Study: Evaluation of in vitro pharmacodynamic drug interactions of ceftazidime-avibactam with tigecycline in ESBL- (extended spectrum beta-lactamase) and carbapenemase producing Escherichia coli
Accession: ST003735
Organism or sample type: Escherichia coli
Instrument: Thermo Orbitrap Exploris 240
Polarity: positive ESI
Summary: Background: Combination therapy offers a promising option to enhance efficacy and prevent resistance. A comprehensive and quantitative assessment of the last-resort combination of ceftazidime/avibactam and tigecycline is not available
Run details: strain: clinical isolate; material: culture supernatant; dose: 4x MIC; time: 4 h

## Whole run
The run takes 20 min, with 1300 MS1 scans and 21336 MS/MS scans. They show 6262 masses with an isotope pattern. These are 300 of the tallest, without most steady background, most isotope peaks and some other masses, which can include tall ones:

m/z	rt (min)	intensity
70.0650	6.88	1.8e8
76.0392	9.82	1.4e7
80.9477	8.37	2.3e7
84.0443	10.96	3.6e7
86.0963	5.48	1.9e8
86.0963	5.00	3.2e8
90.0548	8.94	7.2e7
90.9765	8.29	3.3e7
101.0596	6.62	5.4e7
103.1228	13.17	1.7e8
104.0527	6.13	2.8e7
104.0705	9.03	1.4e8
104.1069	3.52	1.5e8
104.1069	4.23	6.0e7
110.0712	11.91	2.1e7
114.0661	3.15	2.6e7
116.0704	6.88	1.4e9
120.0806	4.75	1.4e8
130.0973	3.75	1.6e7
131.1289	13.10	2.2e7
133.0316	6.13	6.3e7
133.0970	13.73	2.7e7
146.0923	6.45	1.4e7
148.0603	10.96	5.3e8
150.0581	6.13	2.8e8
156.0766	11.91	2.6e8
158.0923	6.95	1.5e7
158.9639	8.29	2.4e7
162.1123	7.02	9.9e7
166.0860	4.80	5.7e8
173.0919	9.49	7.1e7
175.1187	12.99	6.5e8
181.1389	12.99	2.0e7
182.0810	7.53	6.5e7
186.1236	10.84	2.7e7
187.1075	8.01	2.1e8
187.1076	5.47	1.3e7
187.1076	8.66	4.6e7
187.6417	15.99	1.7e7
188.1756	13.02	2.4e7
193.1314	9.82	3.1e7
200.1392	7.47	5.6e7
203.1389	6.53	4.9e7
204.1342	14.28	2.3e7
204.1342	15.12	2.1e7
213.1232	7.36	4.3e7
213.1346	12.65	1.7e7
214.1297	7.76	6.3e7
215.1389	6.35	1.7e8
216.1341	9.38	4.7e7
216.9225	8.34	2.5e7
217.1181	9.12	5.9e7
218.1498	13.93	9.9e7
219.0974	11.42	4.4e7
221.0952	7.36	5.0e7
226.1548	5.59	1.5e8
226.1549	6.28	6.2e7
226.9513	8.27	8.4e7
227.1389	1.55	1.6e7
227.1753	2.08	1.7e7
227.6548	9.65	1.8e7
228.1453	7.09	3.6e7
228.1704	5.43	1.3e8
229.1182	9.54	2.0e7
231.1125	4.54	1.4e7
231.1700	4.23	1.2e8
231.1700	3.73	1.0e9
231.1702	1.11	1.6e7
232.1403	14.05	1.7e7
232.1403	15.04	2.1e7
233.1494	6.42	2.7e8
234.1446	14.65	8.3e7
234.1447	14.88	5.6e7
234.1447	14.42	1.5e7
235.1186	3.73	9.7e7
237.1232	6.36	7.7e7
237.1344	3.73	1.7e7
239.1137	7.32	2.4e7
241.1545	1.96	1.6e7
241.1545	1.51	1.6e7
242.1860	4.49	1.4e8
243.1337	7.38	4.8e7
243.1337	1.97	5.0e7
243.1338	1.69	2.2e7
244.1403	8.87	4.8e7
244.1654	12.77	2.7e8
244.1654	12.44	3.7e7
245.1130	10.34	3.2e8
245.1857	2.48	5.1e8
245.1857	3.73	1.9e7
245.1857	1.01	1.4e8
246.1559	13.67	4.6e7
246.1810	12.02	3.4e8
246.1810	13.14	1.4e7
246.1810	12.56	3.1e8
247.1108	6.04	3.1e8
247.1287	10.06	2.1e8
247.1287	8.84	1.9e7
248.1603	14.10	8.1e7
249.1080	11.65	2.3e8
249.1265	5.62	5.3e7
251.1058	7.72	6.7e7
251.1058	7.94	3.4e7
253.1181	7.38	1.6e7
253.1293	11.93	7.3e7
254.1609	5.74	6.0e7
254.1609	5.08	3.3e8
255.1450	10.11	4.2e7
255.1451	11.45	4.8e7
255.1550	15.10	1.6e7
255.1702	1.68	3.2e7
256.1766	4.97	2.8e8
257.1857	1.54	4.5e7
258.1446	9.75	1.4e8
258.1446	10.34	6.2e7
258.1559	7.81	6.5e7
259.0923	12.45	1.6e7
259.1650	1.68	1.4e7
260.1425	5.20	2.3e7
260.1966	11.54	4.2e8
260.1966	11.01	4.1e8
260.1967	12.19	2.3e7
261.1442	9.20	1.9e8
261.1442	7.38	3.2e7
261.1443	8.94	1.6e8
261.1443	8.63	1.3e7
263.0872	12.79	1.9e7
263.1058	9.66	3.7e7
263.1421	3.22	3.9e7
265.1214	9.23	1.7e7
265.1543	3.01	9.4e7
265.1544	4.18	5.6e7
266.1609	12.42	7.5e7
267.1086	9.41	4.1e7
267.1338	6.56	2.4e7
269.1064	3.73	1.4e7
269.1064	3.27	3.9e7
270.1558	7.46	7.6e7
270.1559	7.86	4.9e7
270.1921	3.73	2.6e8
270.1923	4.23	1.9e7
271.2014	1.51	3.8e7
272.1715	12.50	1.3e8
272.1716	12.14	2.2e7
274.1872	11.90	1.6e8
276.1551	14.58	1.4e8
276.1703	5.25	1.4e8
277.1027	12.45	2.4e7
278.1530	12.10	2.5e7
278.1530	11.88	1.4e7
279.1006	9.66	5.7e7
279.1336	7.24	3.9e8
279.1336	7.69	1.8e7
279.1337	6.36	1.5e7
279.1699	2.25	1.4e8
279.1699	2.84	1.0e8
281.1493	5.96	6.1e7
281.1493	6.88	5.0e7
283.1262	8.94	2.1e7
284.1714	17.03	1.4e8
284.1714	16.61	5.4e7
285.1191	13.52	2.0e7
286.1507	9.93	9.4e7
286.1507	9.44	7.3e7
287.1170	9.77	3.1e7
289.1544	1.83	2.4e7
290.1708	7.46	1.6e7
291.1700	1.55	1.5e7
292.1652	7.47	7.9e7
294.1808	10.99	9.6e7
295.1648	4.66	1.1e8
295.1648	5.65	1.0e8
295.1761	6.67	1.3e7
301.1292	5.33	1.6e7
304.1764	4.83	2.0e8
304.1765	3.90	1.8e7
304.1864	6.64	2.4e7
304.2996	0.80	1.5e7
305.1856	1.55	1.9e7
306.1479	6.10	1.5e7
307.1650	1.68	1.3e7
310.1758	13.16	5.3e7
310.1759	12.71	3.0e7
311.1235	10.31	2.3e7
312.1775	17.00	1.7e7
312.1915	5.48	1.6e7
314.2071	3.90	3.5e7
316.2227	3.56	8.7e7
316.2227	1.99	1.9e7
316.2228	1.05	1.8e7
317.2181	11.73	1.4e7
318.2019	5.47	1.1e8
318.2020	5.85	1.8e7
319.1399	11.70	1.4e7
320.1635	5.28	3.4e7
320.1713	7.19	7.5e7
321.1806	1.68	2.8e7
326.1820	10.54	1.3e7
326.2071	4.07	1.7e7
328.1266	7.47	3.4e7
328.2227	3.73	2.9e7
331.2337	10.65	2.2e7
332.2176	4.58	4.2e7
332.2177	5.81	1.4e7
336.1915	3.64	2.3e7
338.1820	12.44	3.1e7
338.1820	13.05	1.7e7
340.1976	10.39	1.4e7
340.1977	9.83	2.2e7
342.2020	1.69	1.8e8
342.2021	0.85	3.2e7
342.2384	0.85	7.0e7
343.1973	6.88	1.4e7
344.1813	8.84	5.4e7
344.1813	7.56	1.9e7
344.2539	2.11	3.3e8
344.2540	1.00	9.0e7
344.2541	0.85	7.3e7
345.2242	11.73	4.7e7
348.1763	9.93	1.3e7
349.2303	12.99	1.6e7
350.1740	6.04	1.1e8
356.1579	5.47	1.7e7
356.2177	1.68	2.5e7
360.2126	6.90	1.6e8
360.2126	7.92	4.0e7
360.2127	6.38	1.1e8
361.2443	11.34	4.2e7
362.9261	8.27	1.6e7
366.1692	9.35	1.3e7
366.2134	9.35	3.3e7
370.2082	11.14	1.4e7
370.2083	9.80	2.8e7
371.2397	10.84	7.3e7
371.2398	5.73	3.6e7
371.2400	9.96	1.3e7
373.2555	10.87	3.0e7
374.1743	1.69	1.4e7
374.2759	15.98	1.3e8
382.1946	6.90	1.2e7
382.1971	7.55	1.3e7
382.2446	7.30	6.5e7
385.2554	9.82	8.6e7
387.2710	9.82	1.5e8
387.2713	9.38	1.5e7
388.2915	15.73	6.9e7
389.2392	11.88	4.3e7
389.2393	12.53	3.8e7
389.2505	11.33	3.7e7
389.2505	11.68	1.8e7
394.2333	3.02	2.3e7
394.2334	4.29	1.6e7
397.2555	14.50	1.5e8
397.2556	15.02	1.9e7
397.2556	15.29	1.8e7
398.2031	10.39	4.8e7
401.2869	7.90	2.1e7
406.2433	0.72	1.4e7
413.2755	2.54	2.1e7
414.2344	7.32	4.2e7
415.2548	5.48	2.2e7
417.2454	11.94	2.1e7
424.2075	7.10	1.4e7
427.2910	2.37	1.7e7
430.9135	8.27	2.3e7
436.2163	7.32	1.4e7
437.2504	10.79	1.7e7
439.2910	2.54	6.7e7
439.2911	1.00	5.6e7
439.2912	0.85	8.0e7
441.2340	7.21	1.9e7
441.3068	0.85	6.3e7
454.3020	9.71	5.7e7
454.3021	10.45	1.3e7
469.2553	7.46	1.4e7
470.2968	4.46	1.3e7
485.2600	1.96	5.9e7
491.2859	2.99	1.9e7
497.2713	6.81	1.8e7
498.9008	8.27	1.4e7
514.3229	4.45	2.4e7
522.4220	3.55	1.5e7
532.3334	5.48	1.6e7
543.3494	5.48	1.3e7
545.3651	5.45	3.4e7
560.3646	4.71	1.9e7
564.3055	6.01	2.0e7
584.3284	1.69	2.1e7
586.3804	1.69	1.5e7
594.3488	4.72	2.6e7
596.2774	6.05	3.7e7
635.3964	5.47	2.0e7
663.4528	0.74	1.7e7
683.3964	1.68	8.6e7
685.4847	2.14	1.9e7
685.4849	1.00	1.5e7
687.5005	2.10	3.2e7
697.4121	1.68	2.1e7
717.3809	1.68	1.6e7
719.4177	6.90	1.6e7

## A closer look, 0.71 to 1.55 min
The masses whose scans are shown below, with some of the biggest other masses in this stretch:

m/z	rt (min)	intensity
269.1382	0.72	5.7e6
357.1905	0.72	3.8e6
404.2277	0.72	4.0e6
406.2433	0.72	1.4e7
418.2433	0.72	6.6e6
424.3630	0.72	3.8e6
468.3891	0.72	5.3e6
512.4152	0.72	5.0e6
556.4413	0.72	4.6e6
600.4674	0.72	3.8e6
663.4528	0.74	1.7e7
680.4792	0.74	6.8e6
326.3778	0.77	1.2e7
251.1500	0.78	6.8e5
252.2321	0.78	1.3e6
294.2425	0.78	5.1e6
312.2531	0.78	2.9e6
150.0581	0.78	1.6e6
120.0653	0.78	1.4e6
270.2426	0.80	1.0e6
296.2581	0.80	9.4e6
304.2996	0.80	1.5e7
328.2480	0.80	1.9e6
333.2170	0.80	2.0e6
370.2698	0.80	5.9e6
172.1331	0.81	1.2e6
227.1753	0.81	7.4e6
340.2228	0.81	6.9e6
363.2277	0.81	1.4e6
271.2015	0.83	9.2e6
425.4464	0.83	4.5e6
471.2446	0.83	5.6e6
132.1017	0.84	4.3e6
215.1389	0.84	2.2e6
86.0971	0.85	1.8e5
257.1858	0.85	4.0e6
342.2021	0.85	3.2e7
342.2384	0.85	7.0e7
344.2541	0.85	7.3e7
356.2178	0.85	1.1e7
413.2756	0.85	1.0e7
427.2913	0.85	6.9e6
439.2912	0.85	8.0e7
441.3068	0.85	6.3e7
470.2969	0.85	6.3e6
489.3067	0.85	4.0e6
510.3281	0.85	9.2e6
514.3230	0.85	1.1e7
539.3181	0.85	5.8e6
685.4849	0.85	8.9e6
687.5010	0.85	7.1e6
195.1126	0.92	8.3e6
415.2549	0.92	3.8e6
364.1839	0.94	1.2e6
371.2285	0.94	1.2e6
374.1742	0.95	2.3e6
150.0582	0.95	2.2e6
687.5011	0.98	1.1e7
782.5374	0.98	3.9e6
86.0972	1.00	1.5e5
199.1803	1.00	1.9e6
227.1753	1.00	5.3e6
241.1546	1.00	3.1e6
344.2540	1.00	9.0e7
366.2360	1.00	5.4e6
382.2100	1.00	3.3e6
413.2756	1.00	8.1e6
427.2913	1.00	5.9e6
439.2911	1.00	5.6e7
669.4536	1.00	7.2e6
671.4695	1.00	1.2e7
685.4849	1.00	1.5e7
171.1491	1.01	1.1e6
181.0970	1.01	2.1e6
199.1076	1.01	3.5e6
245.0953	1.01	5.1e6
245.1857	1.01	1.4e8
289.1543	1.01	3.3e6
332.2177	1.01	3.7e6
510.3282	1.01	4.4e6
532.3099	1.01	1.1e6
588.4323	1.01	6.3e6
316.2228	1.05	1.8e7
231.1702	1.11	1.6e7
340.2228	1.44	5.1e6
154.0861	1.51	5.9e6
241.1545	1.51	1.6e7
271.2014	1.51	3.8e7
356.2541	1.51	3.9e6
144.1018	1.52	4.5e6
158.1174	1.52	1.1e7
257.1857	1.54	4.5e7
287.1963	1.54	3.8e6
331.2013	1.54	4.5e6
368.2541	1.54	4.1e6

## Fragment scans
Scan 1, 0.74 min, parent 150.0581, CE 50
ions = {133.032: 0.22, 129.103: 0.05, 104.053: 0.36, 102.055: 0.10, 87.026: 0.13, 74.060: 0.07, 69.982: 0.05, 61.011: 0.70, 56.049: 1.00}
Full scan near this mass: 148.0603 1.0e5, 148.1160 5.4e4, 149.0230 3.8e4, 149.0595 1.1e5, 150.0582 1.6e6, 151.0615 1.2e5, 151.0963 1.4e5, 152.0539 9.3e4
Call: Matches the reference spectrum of Methionine. Formula C5H11NO2S, ion [M+H]+, structure CSCCC(N)C(=O)O. Class: Organic acids and derivatives / Carboxylic acids and derivatives.
Assigned peaks:
  m/z 56.049 C3H6N+ loss of C2H6O2S
  m/z 61.011 C2H5S+ loss of C3H7NO2
  m/z 74.060 C3H8NO+ loss of C2H4OS
  m/z 87.026 C4H7S+ loss of CH5NO2
  m/z 102.055 C4H8NO2+ loss of CH4S
  m/z 104.053 C4H10NS+ loss of CH2O2
  m/z 133.032 C5H9O2S+ loss of NH3

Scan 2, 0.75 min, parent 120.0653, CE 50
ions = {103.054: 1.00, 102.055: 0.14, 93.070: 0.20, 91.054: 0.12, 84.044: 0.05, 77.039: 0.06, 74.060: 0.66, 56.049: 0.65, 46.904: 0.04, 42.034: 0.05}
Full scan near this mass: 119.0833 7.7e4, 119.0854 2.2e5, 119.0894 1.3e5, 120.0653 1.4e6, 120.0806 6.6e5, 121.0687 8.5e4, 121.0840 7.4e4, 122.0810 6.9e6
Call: Ion formula C4H10NO3+; adduct and structure open. Class: Carboxylic acids and derivatives.
Assigned peaks:
  m/z 42.034 C2H4N+ loss of C2H6O3
  m/z 56.049 C3H6N+ loss of CH2O2 + H2O
  m/z 74.060 C3H8NO+ loss of CH2O2
  m/z 84.044 C4H6NO+ loss of 2 H2O
  m/z 102.055 C4H8NO2+ loss of H2O

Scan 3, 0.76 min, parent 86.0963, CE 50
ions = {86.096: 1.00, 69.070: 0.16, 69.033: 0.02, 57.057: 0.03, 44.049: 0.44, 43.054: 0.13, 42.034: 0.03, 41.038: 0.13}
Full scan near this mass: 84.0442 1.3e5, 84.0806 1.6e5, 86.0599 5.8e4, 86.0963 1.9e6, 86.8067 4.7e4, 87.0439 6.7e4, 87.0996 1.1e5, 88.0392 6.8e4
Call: Ion formula C5H12N+; adduct and structure open. Possibly formed in the source.
Assigned peaks:
  m/z 41.038 C3H5+ loss of C2H7N
  m/z 42.034 C2H4N+ loss of C3H8
  m/z 43.054 C3H7+ loss of C2H5N
  m/z 44.049 C2H6N+ loss of C3H6
  m/z 69.070 C5H9+ loss of NH3
  m/z 86.096 precursor

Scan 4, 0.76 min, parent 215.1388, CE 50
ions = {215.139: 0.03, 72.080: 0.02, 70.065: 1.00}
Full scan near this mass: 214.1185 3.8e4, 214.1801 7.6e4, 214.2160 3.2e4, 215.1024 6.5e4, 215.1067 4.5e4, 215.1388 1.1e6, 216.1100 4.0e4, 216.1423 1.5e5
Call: [M+H]+ of C10H18N2O3; probably H-Pro-Val-OH, CC(C)C(NC(=O)C1CCCN1)C(=O)O or a near isomer. Class: Carboxylic acids and derivatives.
Assigned peaks:
  m/z 70.065 C4H8N+ loss of C6H11NO3
  m/z 215.139 precursor

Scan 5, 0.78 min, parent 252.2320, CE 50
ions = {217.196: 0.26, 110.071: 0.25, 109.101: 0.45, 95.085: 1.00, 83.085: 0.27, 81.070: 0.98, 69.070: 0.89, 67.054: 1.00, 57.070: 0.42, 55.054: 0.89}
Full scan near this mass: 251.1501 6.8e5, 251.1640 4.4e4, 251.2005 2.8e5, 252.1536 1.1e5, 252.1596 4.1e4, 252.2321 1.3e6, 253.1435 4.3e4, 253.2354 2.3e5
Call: A weak lead: FA 16:2 amide, C16H29NO, [M+H]+.
Assigned peaks:
  m/z 55.054 C4H7+ loss of C12H23NO
  m/z 57.070 C4H9+ loss of C12H21NO
  m/z 67.054 C5H7+ loss of C11H23NO
  m/z 69.070 C5H9+ loss of C11H21NO
  m/z 81.070 C6H9+ loss of C10H21NO
  m/z 83.085 C6H11+ loss of C10H19NO
  m/z 95.085 C7H11+ loss of C9H19NO
  m/z 109.101 C8H13+ loss of C8H17NO
  m/z 217.196 C16H25+ loss of H2O + NH3

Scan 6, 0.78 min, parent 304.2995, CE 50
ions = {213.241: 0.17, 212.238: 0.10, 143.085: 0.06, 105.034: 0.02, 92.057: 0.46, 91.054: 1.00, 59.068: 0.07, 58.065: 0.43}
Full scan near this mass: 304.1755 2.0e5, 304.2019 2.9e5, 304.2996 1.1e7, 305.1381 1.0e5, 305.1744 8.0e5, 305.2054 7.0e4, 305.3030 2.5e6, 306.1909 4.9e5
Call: Benzododecinium, CCCCCCCCCCCC[N+](C)(C)Cc1ccccc1 or a close isomer (C21H38N, [M]+). Class: Benzene and substituted derivatives.
Assigned peaks:
  m/z 58.065 C3H8N+
  m/z 91.054 C7H7+
Chance of each structure for C21H38N [M]+:
  Benzododecinium, CCCCCCCCCCCC[N+](C)(C)Cc1ccccc1, p=0.50
  not listed, p=0.50

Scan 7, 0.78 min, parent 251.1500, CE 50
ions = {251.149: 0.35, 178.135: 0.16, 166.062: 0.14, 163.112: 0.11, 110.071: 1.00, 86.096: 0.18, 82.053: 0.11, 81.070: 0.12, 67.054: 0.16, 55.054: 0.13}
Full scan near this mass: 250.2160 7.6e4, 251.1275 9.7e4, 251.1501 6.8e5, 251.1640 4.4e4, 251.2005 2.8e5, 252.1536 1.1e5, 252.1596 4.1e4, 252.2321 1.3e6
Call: Ion formula C12H19N4O2+; adduct and structure open. Class: Carboxylic acids and derivatives.
Assigned peaks:
  m/z 55.054 C4H7+ loss of C8H12N4O2
  m/z 67.054 C5H7+ loss of C7H12N4O2
  m/z 81.070 C6H9+ loss of C6H10N4O2
  m/z 86.096 C5H12N+ loss of C7H7N3O2
  m/z 110.071 C5H8N3+ loss of C7H11NO2
  m/z 166.062 C7H8N3O2+ loss of C5H11N
  m/z 178.135 C10H16N3+ loss of C2H3NO2
  m/z 251.149 precursor

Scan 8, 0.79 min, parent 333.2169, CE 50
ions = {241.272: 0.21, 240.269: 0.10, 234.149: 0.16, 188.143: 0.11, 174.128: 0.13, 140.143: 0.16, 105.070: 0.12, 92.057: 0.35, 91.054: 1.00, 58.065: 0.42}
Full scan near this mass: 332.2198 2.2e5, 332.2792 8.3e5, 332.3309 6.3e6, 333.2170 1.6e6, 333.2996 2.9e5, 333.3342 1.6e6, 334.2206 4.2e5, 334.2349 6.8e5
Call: Tentative composition C19H29N2O3+. The spectrum may be mixed.
Assigned peaks:
  m/z 58.065 C3H8N+
  m/z 91.054 C7H7+
  m/z 105.070 C8H9+
  m/z 140.143 C9H18N+ loss of C10H11NO3
  m/z 174.128 C12H16N+ loss of C7H13NO3
  m/z 188.143 C13H18N+ loss of C6H11NO3
  m/z 234.149 C14H20NO2+ loss of C5H9NO

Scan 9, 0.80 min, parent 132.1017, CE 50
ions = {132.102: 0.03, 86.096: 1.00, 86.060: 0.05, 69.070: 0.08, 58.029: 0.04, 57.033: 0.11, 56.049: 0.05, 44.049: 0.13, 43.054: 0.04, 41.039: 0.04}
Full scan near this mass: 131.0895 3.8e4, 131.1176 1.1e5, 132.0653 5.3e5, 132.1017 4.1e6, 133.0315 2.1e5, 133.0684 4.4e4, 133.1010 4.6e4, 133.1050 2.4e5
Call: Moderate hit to Leucine, CC(C)CC(N)C(=O)O; C6H13NO2 as [M+H]+. The formula is firmer than the structure. Ambiguous: Norleucine (CCCCC(N)C(=O)O) fits too. Belongs to Organic acids and derivatives > Carboxylic acids and derivatives.
Assigned peaks:
  m/z 41.039 C3H5+ loss of C3H9NO2
  m/z 43.054 C3H7+ loss of C3H7NO2
  m/z 44.049 C2H6N+ loss of C4H8O2
  m/z 69.070 C5H9+ loss of CH5NO2
  m/z 86.096 C5H12N+ loss of CH2O2
  m/z 132.102 precursor

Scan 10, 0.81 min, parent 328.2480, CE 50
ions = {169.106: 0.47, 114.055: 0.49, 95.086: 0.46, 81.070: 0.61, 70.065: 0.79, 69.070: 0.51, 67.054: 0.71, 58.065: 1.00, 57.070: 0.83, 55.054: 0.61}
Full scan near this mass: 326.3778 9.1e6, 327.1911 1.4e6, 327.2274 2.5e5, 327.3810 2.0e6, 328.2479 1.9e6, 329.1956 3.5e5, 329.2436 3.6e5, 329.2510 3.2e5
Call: Ion formula C18H34NO4+; adduct and structure open.
Assigned peaks:
  m/z 55.054 C4H7+
  m/z 57.070 C4H9+
  m/z 58.065 C3H8N+
  m/z 67.054 C5H7+
  m/z 69.070 C5H9+
  m/z 70.065 C4H8N+
  m/z 81.070 C6H9+
  m/z 95.086 C7H11+
  m/z 114.055 C5H8NO2+
Chance of each structure for C18H33NO4 [M+H]+:
  10-nitrooleic acid, CCCCCCCCC(=CCCCCCCCC(=O)O)[N+](=O)[O-], p=0.28
  9-nitrooctadecenoic acid, CCCCCCCCC=C(CCCCCCCC(=O)O)[N+](=O)[O-], p=0.07
  not listed, p=0.65

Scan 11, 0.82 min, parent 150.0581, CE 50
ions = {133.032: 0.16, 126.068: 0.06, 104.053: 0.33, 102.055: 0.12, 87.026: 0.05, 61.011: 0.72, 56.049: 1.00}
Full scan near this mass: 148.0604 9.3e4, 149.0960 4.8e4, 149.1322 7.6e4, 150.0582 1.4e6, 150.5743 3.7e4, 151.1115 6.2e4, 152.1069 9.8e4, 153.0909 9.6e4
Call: Level 2: Methionine | C5H11NO2S | [M+H]+ | CSCCC(N)C(=O)O. Belongs to Carboxylic acids and derivatives.
Assigned peaks:
  m/z 56.049 C3H6N+ loss of C2H6O2S
  m/z 61.011 C2H5S+ loss of C3H7NO2
  m/z 102.055 C4H8NO2+ loss of CH4S
  m/z 104.053 C4H10NS+ loss of CH2O2
  m/z 133.032 C5H9O2S+ loss of NH3

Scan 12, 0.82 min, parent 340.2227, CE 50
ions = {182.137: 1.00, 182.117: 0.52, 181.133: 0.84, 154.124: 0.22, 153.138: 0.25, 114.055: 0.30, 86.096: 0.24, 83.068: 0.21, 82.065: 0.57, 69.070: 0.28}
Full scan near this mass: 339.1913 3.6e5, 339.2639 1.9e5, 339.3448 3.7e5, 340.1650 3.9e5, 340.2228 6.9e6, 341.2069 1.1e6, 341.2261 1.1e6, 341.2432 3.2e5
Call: Likely formula C17H29N3O4 ([M+H]+, ion C17H30N3O4+). A better scan would help confirm this.
Assigned peaks:
  m/z 69.070 C5H9+
  m/z 82.065 C5H8N+
  m/z 86.096 C5H12N+
  m/z 114.055 C5H8NO2+
  m/z 153.138 C9H17N2+ loss of C8H13NO4
  m/z 181.133 C10H17N2O+ loss of C7H13NO3
  m/z 182.117 C10H16NO2+ loss of C7H14N2O2

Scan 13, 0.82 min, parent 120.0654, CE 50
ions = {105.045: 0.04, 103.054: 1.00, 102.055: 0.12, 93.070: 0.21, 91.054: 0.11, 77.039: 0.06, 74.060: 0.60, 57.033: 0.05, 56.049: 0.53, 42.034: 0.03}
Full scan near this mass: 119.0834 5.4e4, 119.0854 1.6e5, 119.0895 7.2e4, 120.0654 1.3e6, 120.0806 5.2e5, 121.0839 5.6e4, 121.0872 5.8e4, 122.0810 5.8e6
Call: Ion formula C4H10NO3+; adduct and structure open.

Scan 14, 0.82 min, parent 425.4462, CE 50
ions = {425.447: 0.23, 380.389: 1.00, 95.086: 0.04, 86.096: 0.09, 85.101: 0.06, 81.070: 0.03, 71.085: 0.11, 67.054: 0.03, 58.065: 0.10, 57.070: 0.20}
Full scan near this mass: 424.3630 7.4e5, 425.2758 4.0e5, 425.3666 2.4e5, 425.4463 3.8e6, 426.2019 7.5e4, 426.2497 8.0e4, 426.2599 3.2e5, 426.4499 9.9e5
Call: Tentatively N-[3-(dimethylamino)propyl]docosanamide, CCCCCCCCCCCCCCCCCCCCCC(=O)NCCCN(C)C or a related isomer (C27H56N2O, [M+H]+).
Assigned peaks:
  m/z 57.070 C4H9+
  m/z 58.065 C3H8N+
  m/z 71.085 C5H11+
  m/z 85.101 C6H13+
  m/z 86.096 C5H12N+
  m/z 380.389 C25H50NO+ loss of C2H7N
  m/z 425.447 precursor

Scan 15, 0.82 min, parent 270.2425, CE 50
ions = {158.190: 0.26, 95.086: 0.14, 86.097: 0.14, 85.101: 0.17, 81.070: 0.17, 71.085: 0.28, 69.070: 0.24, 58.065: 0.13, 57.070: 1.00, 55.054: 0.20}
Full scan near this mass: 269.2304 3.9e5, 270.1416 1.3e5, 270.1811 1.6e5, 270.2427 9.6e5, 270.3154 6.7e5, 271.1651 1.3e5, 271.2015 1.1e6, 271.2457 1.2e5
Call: Ion formula C16H32NO2+; adduct and structure open.
Assigned peaks:
  m/z 55.054 C4H7+
  m/z 57.070 C4H9+
  m/z 58.065 C3H8N+
  m/z 69.070 C5H9+
  m/z 71.085 C5H11+ loss of C11H21NO2
  m/z 81.070 C6H9+ loss of C10H23NO2
  m/z 85.101 C6H13+ loss of C10H19NO2
  m/z 86.097 C5H12N+ loss of C11H20O2
  m/z 95.086 C7H11+ loss of C9H21NO2
  m/z 158.190 C10H24N+ loss of C6H8O2

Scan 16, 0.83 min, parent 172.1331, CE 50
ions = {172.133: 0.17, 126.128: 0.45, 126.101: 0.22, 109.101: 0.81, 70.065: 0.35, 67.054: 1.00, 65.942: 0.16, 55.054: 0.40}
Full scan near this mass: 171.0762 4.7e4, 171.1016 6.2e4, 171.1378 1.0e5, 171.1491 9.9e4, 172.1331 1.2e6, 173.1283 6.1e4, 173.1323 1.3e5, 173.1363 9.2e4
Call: Ion formula C9H18NO2+; adduct and structure open.
Assigned peaks:
  m/z 55.054 C4H7+ loss of C5H11NO2
  m/z 67.054 C5H7+ loss of C4H11NO2
  m/z 70.065 C4H8N+ loss of C5H10O2
  m/z 109.101 C8H13+ loss of CH5NO2
  m/z 126.128 C8H16N+ loss of CH2O2
  m/z 172.133 precursor

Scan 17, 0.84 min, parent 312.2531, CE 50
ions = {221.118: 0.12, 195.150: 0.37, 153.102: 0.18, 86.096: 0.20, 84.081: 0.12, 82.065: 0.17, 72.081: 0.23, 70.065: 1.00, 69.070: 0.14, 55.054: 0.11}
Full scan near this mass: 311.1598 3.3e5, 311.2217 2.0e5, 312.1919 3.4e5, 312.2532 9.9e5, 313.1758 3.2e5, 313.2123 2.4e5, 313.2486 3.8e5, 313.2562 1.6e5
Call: Ion formula C18H34NO3+; adduct and structure open. Class: Carboxylic acids and derivatives.
Assigned peaks:
  m/z 55.054 C4H7+
  m/z 69.070 C5H9+
  m/z 70.065 C4H8N+
  m/z 72.081 C4H10N+
  m/z 82.065 C5H8N+
  m/z 84.081 C5H10N+
  m/z 86.096 C5H12N+

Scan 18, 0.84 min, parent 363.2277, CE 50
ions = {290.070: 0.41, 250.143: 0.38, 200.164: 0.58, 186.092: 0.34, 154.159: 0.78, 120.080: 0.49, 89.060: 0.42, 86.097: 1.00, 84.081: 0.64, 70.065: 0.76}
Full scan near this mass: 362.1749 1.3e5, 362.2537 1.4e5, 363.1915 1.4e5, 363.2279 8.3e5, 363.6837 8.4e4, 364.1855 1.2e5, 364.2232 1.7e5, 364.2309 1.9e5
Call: Tentative composition C20H31N2O4+.
Assigned peaks:
  m/z 70.065 C4H8N+
  m/z 84.081 C5H10N+
  m/z 86.097 C5H12N+
  m/z 120.080 C8H10N+
  m/z 154.159 C10H20N+
  m/z 200.164 C11H22NO2+ loss of C9H9NO2

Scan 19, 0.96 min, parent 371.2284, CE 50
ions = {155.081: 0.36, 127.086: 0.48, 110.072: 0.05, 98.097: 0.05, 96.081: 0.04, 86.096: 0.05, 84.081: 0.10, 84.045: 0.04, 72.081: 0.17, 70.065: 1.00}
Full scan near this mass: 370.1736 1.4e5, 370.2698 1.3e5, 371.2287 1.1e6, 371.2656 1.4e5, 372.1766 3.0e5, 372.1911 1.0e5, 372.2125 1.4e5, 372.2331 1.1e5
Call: Likely formula C17H30N4O5 ([M+H]+, ion C17H31N4O5+). Class: Polypeptides.
Assigned peaks:
  m/z 70.065 C4H8N+
  m/z 72.081 C4H10N+
  m/z 84.045 C4H6NO+
  m/z 84.081 C5H10N+
  m/z 86.096 C5H12N+
  m/z 98.097 C6H12N+
  m/z 110.072 C5H8N3+
  m/z 127.086 C6H11N2O+
  m/z 155.081 C7H11N2O2+
Chance of each structure for C17H30N4O5 [M+H]+:
  CC(C)C(NC(=O)C(NC(=O)C1CCCN1C(=O)CN)C(C)C)C(=O)O (in silico), p=0.22
  not listed, p=0.78

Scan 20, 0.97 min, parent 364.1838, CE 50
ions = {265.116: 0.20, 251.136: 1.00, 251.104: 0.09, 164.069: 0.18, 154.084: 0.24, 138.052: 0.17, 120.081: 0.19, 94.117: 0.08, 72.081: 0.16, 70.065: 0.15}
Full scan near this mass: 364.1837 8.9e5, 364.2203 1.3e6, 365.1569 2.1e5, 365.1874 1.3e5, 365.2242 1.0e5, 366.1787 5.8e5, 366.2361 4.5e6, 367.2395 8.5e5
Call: Likely formula C16H27N3O5 ([M+Na]+, ion C16H27N3NaO5+).
Assigned peaks:
  m/z 70.065 C4H8N+
  m/z 72.081 C4H10N+
  m/z 120.081 C8H10N+
  m/z 138.052 C5H9NNaO2+
  m/z 154.084 C6H13NNaO2+
  m/z 164.069 C7H11NNaO2+
  m/z 251.136 C11H20N2NaO3+ loss of C5H7NO2
  m/z 265.116 C11H18N2NaO4+ loss of C5H9NO

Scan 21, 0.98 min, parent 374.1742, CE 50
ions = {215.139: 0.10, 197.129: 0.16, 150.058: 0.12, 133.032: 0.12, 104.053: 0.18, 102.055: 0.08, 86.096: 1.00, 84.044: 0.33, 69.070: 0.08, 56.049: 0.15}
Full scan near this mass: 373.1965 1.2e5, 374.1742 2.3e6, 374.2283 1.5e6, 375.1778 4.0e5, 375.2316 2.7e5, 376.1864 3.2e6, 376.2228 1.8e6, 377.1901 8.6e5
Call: Ion formula C16H28N3O5S+; adduct and structure open.
Assigned peaks:
  m/z 56.049 C3H6N+
  m/z 69.070 C5H9+
  m/z 84.044 C4H6NO+
  m/z 86.096 C5H12N+
  m/z 102.055 C4H8NO2+
  m/z 104.053 C4H10NS+
  m/z 133.032 C5H9O2S+
  m/z 150.058 C5H12NO2S+
  m/z 197.129 C10H17N2O2+ loss of C6H11NO3S
  m/z 215.139 C10H19N2O3+ loss of C6H9NO2S

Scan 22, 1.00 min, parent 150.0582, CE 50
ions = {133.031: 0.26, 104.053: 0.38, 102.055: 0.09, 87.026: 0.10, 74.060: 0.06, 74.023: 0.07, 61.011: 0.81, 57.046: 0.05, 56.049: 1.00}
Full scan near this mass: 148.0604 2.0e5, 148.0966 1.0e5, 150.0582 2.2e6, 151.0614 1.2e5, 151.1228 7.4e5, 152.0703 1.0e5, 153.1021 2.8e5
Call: Putatively Methionine (C5H11NO2S, [M+H]+): CSCCC(N)C(=O)O. (Organic acids and derivatives / Carboxylic acids and derivatives).
Assigned peaks:
  m/z 56.049 C3H6N+ loss of C2H6O2S
  m/z 61.011 C2H5S+ loss of C3H7NO2
  m/z 74.023 C2H4NO2+ loss of C3H8S
  m/z 74.060 C3H8NO+ loss of C2H4OS
  m/z 87.026 C4H7S+ loss of CH5NO2
  m/z 102.055 C4H8NO2+ loss of CH4S
  m/z 104.053 C4H10NS+ loss of CH2O2
  m/z 133.031 C5H9O2S+ loss of NH3

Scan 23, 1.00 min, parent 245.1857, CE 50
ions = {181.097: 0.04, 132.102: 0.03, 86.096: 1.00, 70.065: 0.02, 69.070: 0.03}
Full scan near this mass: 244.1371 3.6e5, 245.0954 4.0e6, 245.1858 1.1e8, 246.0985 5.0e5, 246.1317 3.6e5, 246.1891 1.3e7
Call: Ion formula C12H25N2O3+; adduct and structure open. Class: Carboxylic acids and derivatives. Possibly formed in the source.
Assigned peaks:
  m/z 86.096 C5H12N+ loss of C7H13NO3

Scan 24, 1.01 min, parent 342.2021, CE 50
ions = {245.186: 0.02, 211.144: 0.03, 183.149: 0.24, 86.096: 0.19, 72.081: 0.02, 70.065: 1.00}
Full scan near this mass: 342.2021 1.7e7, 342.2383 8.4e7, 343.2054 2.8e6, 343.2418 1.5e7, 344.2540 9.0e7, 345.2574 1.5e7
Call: Likely formula C16H27N3O5 ([M+H]+, ion C16H28N3O5+).
Assigned peaks:
  m/z 70.065 C4H8N+
  m/z 86.096 C5H12N+
  m/z 183.149 C10H19N2O+ loss of C6H9NO4

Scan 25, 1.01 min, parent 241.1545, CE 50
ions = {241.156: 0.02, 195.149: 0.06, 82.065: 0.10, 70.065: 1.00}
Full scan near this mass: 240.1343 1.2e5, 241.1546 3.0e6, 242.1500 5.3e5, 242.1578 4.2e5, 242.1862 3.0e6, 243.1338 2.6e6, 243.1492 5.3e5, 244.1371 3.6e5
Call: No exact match. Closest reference: H-Pro-Val-OH, CC(C)C(NC(=O)C1CCCN1)C(=O)O ([M+H]+ 215.1390), shifted by +26.0157 (+C2H2). (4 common, 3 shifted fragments) That gives C12H20N2O3 ([M+H]+). The link is tentative.
Assigned peaks:
  m/z 70.065 C4H8N+ loss of C8H13NO3
  m/z 195.149 C11H19N2O+ loss of CH2O2
  m/z 241.156 precursor

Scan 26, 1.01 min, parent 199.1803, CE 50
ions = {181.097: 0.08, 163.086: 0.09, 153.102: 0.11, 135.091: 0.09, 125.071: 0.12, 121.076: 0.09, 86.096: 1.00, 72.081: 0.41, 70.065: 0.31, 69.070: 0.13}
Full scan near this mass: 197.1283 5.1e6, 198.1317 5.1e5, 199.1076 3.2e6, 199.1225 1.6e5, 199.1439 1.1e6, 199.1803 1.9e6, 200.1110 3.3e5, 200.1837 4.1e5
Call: Ion formula C11H23N2O+; adduct and structure open. Class: Carboxylic acids and derivatives. Possibly formed in the source.
Assigned peaks:
  m/z 69.070 C5H9+ loss of C6H14N2O
  m/z 70.065 C4H8N+ loss of C7H15NO
  m/z 72.081 C4H10N+ loss of C7H13NO
  m/z 86.096 C5H12N+ loss of C6H11NO

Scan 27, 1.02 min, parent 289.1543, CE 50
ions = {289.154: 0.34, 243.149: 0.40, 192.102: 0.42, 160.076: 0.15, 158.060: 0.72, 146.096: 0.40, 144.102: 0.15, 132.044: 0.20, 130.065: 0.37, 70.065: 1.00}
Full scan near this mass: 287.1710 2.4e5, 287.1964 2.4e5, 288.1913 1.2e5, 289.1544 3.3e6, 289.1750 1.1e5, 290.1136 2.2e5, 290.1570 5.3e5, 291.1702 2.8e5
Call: Likely formula C16H20N2O3 ([M+H]+, ion C16H21N2O3+). Class: Carboxylic acids and derivatives.
Assigned peaks:
  m/z 70.065 C4H8N+
  m/z 130.065 C9H8N+ loss of C7H13NO3
  m/z 132.044 C8H6NO+ loss of C8H15NO2
  m/z 144.102 C7H14NO2+ loss of C9H7NO
  m/z 146.096 C10H12N+ loss of C6H9NO3
  m/z 158.060 C10H8NO+ loss of C6H13NO2
  m/z 160.076 C10H10NO+ loss of C6H11NO2
  m/z 192.102 C11H14NO2+ loss of C5H7NO
  m/z 243.149 C15H19N2O+ loss of CH2O2
  m/z 289.154 precursor

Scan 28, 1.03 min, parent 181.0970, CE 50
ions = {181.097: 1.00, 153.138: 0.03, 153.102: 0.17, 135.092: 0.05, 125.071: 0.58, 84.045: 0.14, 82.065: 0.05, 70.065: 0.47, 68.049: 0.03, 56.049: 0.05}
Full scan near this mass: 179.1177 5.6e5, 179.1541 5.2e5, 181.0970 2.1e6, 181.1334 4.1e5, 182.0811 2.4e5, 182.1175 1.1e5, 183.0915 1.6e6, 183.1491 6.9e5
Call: Ion formula C9H13N2O2+; adduct and structure open.
Assigned peaks:
  m/z 56.049 C3H6N+ loss of C6H7NO2
  m/z 68.049 C4H6N+ loss of C5H7NO2
  m/z 70.065 C4H8N+ loss of C5H5NO2
  m/z 82.065 C5H8N+ loss of C4H5NO2
  m/z 84.045 C4H6NO+ loss of C5H7NO
  m/z 125.071 C6H9N2O+ loss of C3H4O
  m/z 135.092 C8H11N2+ loss of CH2O2
  m/z 153.102 C8H13N2O+ loss of CO
  m/z 181.097 precursor

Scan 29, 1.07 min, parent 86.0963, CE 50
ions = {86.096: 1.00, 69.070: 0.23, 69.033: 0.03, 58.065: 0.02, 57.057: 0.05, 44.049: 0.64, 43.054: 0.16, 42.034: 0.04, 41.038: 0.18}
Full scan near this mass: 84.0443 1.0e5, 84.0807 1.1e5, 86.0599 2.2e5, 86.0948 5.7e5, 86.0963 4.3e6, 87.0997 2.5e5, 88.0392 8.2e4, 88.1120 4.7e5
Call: Ion formula C5H12N+; adduct and structure open. Possibly formed in the source.
Assigned peaks:
  m/z 41.038 C3H5+ loss of C2H7N
  m/z 42.034 C2H4N+ loss of C3H8
  m/z 43.054 C3H7+ loss of C2H5N
  m/z 44.049 C2H6N+ loss of C3H6
  m/z 69.070 C5H9+ loss of NH3
  m/z 86.096 precursor

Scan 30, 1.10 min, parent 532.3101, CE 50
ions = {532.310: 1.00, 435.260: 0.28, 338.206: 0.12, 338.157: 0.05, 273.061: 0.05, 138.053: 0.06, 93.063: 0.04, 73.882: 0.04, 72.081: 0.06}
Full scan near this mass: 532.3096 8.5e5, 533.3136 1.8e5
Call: Likely formula C25H43N5O6 ([M+Na]+, ion C25H43N5NaO6+). Class: Polypeptides.
Assigned peaks:
  m/z 72.081 C4H10N+
  m/z 138.053 C5H9NNaO2+
  m/z 273.061 C12H12NNaO5+•
  m/z 338.157 C15H25NNaO6+ loss of C10H18N4
  m/z 338.206 C15H29N3NaO4+ loss of C10H14N2O2
  m/z 435.260 C22H35N4O5+ loss of C3H8NNaO
  m/z 532.310 precursor
Chance of each structure for C25H43N5O6 [M+Na]+:
  CC(C)C(N)C(=O)NC(C(=O)NC(C(=O)N1CCCC1C(=O)N1CCCC1C(=O)O)C(C)C)C(C)C, p=0.12
  CCC(C)C(NC(=O)C(C)N)C(=O)NC(CC(C)C)C(=O)N1CCCC1C(=O)N1CCCC1C(=O)O, p=0.06
  CC(C)CC(N)C(=O)NC(C)C(=O)NC(CC(C)C)C(=O)N1CCCC1C(=O)N1CCCC1C(=O)O, p=0.04
  not listed, p=0.78

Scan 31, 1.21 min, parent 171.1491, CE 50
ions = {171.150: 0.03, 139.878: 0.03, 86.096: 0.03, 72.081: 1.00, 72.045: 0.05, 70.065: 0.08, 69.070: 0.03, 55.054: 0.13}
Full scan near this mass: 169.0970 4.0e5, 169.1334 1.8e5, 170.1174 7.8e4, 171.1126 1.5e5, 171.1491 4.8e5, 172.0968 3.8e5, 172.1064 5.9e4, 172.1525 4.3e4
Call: Ion formula C9H19N2O+; adduct and structure open. Class: Carboxylic acids and derivatives.
Assigned peaks:
  m/z 55.054 C4H7+ loss of C5H12N2O
  m/z 70.065 C4H8N+ loss of C5H11NO
  m/z 72.045 C3H6NO+ loss of C6H13N
  m/z 72.081 C4H10N+ loss of C5H9NO
  m/z 171.150 precursor

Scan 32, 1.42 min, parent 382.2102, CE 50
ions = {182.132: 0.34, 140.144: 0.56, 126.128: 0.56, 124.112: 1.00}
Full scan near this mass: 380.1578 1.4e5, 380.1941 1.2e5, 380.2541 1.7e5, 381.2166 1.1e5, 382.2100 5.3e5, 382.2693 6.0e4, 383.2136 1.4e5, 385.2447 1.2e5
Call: Tentatively Leu-Ile-Val, CCC(C)C(NC(=O)C(N)CC(C)C)C(=O)NC(C(=O)O)C(C)C or a related isomer (C17H33N3O4, [M+K]+). Another ion of the same compound would help confirm this.
Assigned peaks:
  m/z 124.112 C8H14N+
  m/z 126.128 C8H16N+
  m/z 140.144 C9H18N+

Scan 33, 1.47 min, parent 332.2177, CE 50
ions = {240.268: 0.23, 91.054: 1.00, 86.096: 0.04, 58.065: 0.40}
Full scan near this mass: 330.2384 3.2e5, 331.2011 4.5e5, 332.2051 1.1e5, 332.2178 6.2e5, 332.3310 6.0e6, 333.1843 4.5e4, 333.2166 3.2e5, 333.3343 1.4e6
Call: Ion formula C15H30N3O5+; adduct and structure open. Another ion of the same compound would help confirm this.
Assigned peaks:
  m/z 58.065 C3H8N+
  m/z 91.054 C7H7+

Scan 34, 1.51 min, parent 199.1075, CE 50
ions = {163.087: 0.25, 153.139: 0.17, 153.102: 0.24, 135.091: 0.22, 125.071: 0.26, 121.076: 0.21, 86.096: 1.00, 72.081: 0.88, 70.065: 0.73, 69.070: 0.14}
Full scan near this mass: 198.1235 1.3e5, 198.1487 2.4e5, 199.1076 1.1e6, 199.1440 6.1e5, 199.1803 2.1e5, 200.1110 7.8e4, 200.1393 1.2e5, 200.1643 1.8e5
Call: Likely formula C9H14N2O3 ([M+H]+, ion C9H15N2O3+).
Assigned peaks:
  m/z 69.070 C5H9+ loss of C4H6N2O3
  m/z 70.065 C4H8N+ loss of C5H7NO3
  m/z 72.081 C4H10N+ loss of C5H5NO3
  m/z 86.096 C5H12N+ loss of C4H3NO3
  m/z 121.076 C7H9N2+ loss of C2H6O3
  m/z 125.071 C6H9N2O+ loss of C3H6O2
  m/z 135.091 C8H11N2+ loss of CH2O2 + H2O
  m/z 153.102 C8H13N2O+ loss of CH2O2
  m/z 163.087 C9H11N2O+ loss of 2 H2O

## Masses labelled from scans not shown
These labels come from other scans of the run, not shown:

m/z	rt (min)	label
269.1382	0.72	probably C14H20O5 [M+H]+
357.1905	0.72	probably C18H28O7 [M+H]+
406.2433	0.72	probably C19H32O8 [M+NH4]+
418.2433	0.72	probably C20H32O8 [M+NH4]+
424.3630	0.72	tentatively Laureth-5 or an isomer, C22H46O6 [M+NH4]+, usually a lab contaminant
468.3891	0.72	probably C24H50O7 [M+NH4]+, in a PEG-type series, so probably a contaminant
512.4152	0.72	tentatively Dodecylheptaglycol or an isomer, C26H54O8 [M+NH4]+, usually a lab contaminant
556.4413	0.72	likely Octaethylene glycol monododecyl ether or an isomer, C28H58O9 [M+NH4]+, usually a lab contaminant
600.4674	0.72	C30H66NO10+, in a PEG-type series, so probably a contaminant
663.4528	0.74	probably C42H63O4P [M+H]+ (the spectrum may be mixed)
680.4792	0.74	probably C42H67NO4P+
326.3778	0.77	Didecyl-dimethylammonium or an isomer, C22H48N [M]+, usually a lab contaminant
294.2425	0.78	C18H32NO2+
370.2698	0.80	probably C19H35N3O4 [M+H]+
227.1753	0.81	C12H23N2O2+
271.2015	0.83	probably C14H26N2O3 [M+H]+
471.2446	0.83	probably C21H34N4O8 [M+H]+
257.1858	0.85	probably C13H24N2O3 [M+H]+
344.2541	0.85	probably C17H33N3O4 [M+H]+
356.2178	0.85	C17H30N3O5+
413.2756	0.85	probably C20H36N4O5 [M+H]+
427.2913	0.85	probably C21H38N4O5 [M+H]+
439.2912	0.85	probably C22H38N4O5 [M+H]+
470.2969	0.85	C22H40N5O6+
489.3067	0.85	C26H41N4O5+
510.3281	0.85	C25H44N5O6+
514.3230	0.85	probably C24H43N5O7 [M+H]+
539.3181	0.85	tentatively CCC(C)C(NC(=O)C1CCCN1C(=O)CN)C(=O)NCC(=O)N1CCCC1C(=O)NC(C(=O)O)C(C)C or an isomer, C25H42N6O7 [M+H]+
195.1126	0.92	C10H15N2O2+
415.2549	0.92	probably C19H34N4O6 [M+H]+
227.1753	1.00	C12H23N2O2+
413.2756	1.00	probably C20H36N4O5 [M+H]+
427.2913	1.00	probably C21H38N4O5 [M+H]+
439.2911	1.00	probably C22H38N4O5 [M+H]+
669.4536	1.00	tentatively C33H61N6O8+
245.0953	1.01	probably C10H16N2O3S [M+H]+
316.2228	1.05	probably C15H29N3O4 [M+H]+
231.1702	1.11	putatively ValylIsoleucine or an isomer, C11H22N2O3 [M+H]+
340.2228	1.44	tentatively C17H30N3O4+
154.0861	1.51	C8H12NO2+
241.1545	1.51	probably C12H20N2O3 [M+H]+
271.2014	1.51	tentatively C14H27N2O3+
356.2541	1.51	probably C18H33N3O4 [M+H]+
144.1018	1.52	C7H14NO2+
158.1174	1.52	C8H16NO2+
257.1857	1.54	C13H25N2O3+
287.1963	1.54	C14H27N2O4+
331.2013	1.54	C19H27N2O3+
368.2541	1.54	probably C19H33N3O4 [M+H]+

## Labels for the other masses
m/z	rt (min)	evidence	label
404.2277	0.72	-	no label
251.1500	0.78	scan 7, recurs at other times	C12H19N4O2+ (perhaps background, or a peak's tail)
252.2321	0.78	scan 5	tentatively FA 16:2 amide, C16H29NO [M+H]+
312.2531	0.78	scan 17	C18H34NO3+
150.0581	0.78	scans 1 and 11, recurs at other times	putatively Methionine, C5H11NO2S [M+H]+ (perhaps background, or a peak's tail)
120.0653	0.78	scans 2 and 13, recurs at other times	C4H10NO3+ (perhaps background, or a peak's tail)
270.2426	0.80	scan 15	C16H32NO2+
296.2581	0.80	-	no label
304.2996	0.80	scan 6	Benzododecinium or an isomer, C21H38N [M]+, usually a lab contaminant
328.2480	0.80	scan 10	C18H34NO4+
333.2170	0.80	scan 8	tentatively C19H29N2O3+ (the spectrum may be mixed)
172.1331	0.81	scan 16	C9H18NO2+
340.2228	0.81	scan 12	probably C17H29N3O4 [M+H]+
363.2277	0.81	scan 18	tentatively C20H31N2O4+
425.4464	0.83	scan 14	tentatively N-[3-(dimethylamino)propyl]docosanamide or an isomer, C27H56N2O [M+H]+, usually a lab contaminant
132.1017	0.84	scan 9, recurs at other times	tentatively Leucine or an isomer, C6H13NO2 [M+H]+ (perhaps background, or a peak's tail)
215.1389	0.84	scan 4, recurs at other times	likely H-Pro-Val-OH or an isomer, C10H18N2O3 [M+H]+ (perhaps background, or a peak's tail)
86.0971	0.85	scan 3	C5H12N+
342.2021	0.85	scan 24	probably C16H27N3O5 [M+H]+
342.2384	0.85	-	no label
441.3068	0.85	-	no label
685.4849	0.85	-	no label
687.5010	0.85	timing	probably [2M+H]+ of the molecule that gives 344.2541 (C17H33N3O4)
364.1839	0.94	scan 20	probably C16H27N3O5 [M+Na]+
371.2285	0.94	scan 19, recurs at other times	probably C17H30N4O5 [M+H]+ (perhaps background, or a peak's tail)
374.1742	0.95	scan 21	C16H28N3O5S+
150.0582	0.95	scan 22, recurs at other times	putatively Methionine, C5H11NO2S [M+H]+ (perhaps background, or a peak's tail)
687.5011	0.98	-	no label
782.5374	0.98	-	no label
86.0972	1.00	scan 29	C5H12N+
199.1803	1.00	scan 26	C11H23N2O+
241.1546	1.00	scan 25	probably C12H20N2O3 [M+H]+
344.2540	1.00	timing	probably [M+H]+ of the molecule that gives 382.2100 (tentatively Leu-Ile-Val or an isomer)
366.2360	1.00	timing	probably [M+Na]+ of the molecule that gives 382.2100 (tentatively Leu-Ile-Val or an isomer)
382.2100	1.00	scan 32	tentatively Leu-Ile-Val or an isomer, C17H33N3O4 [M+K]+
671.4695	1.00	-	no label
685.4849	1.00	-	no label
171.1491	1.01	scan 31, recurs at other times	C9H19N2O+ (perhaps background, or a peak's tail)
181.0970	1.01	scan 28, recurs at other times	C9H13N2O2+ (perhaps background, or a peak's tail)
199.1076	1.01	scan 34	probably C9H14N2O3 [M+H]+
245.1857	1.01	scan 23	C12H25N2O3+
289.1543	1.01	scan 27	probably C16H20N2O3 [M+H]+
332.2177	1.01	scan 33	probably C15H30N3O5+
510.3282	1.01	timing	probably [M+H]+ of the molecule that gives 532.3099 (C25H43N5O6)
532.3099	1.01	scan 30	probably C25H43N5O6 [M+Na]+
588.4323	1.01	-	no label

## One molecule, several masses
- At 0.85 min, 2 masses probably come from one molecule, C17H33N3O4: 344.2541 [M+H]+ and 687.5010 [2M+H]+.
- At 1.00 min, 3 masses probably come from one molecule, tentatively Leu-Ile-Val or an isomer (C17H33N3O4): 382.2100 [M+K]+, 344.2540 [M+H]+ and 366.2360 [M+Na]+.
- At 1.01 min, 2 masses probably come from one molecule, C25H43N5O6: 532.3099 [M+Na]+ and 510.3282 [M+H]+.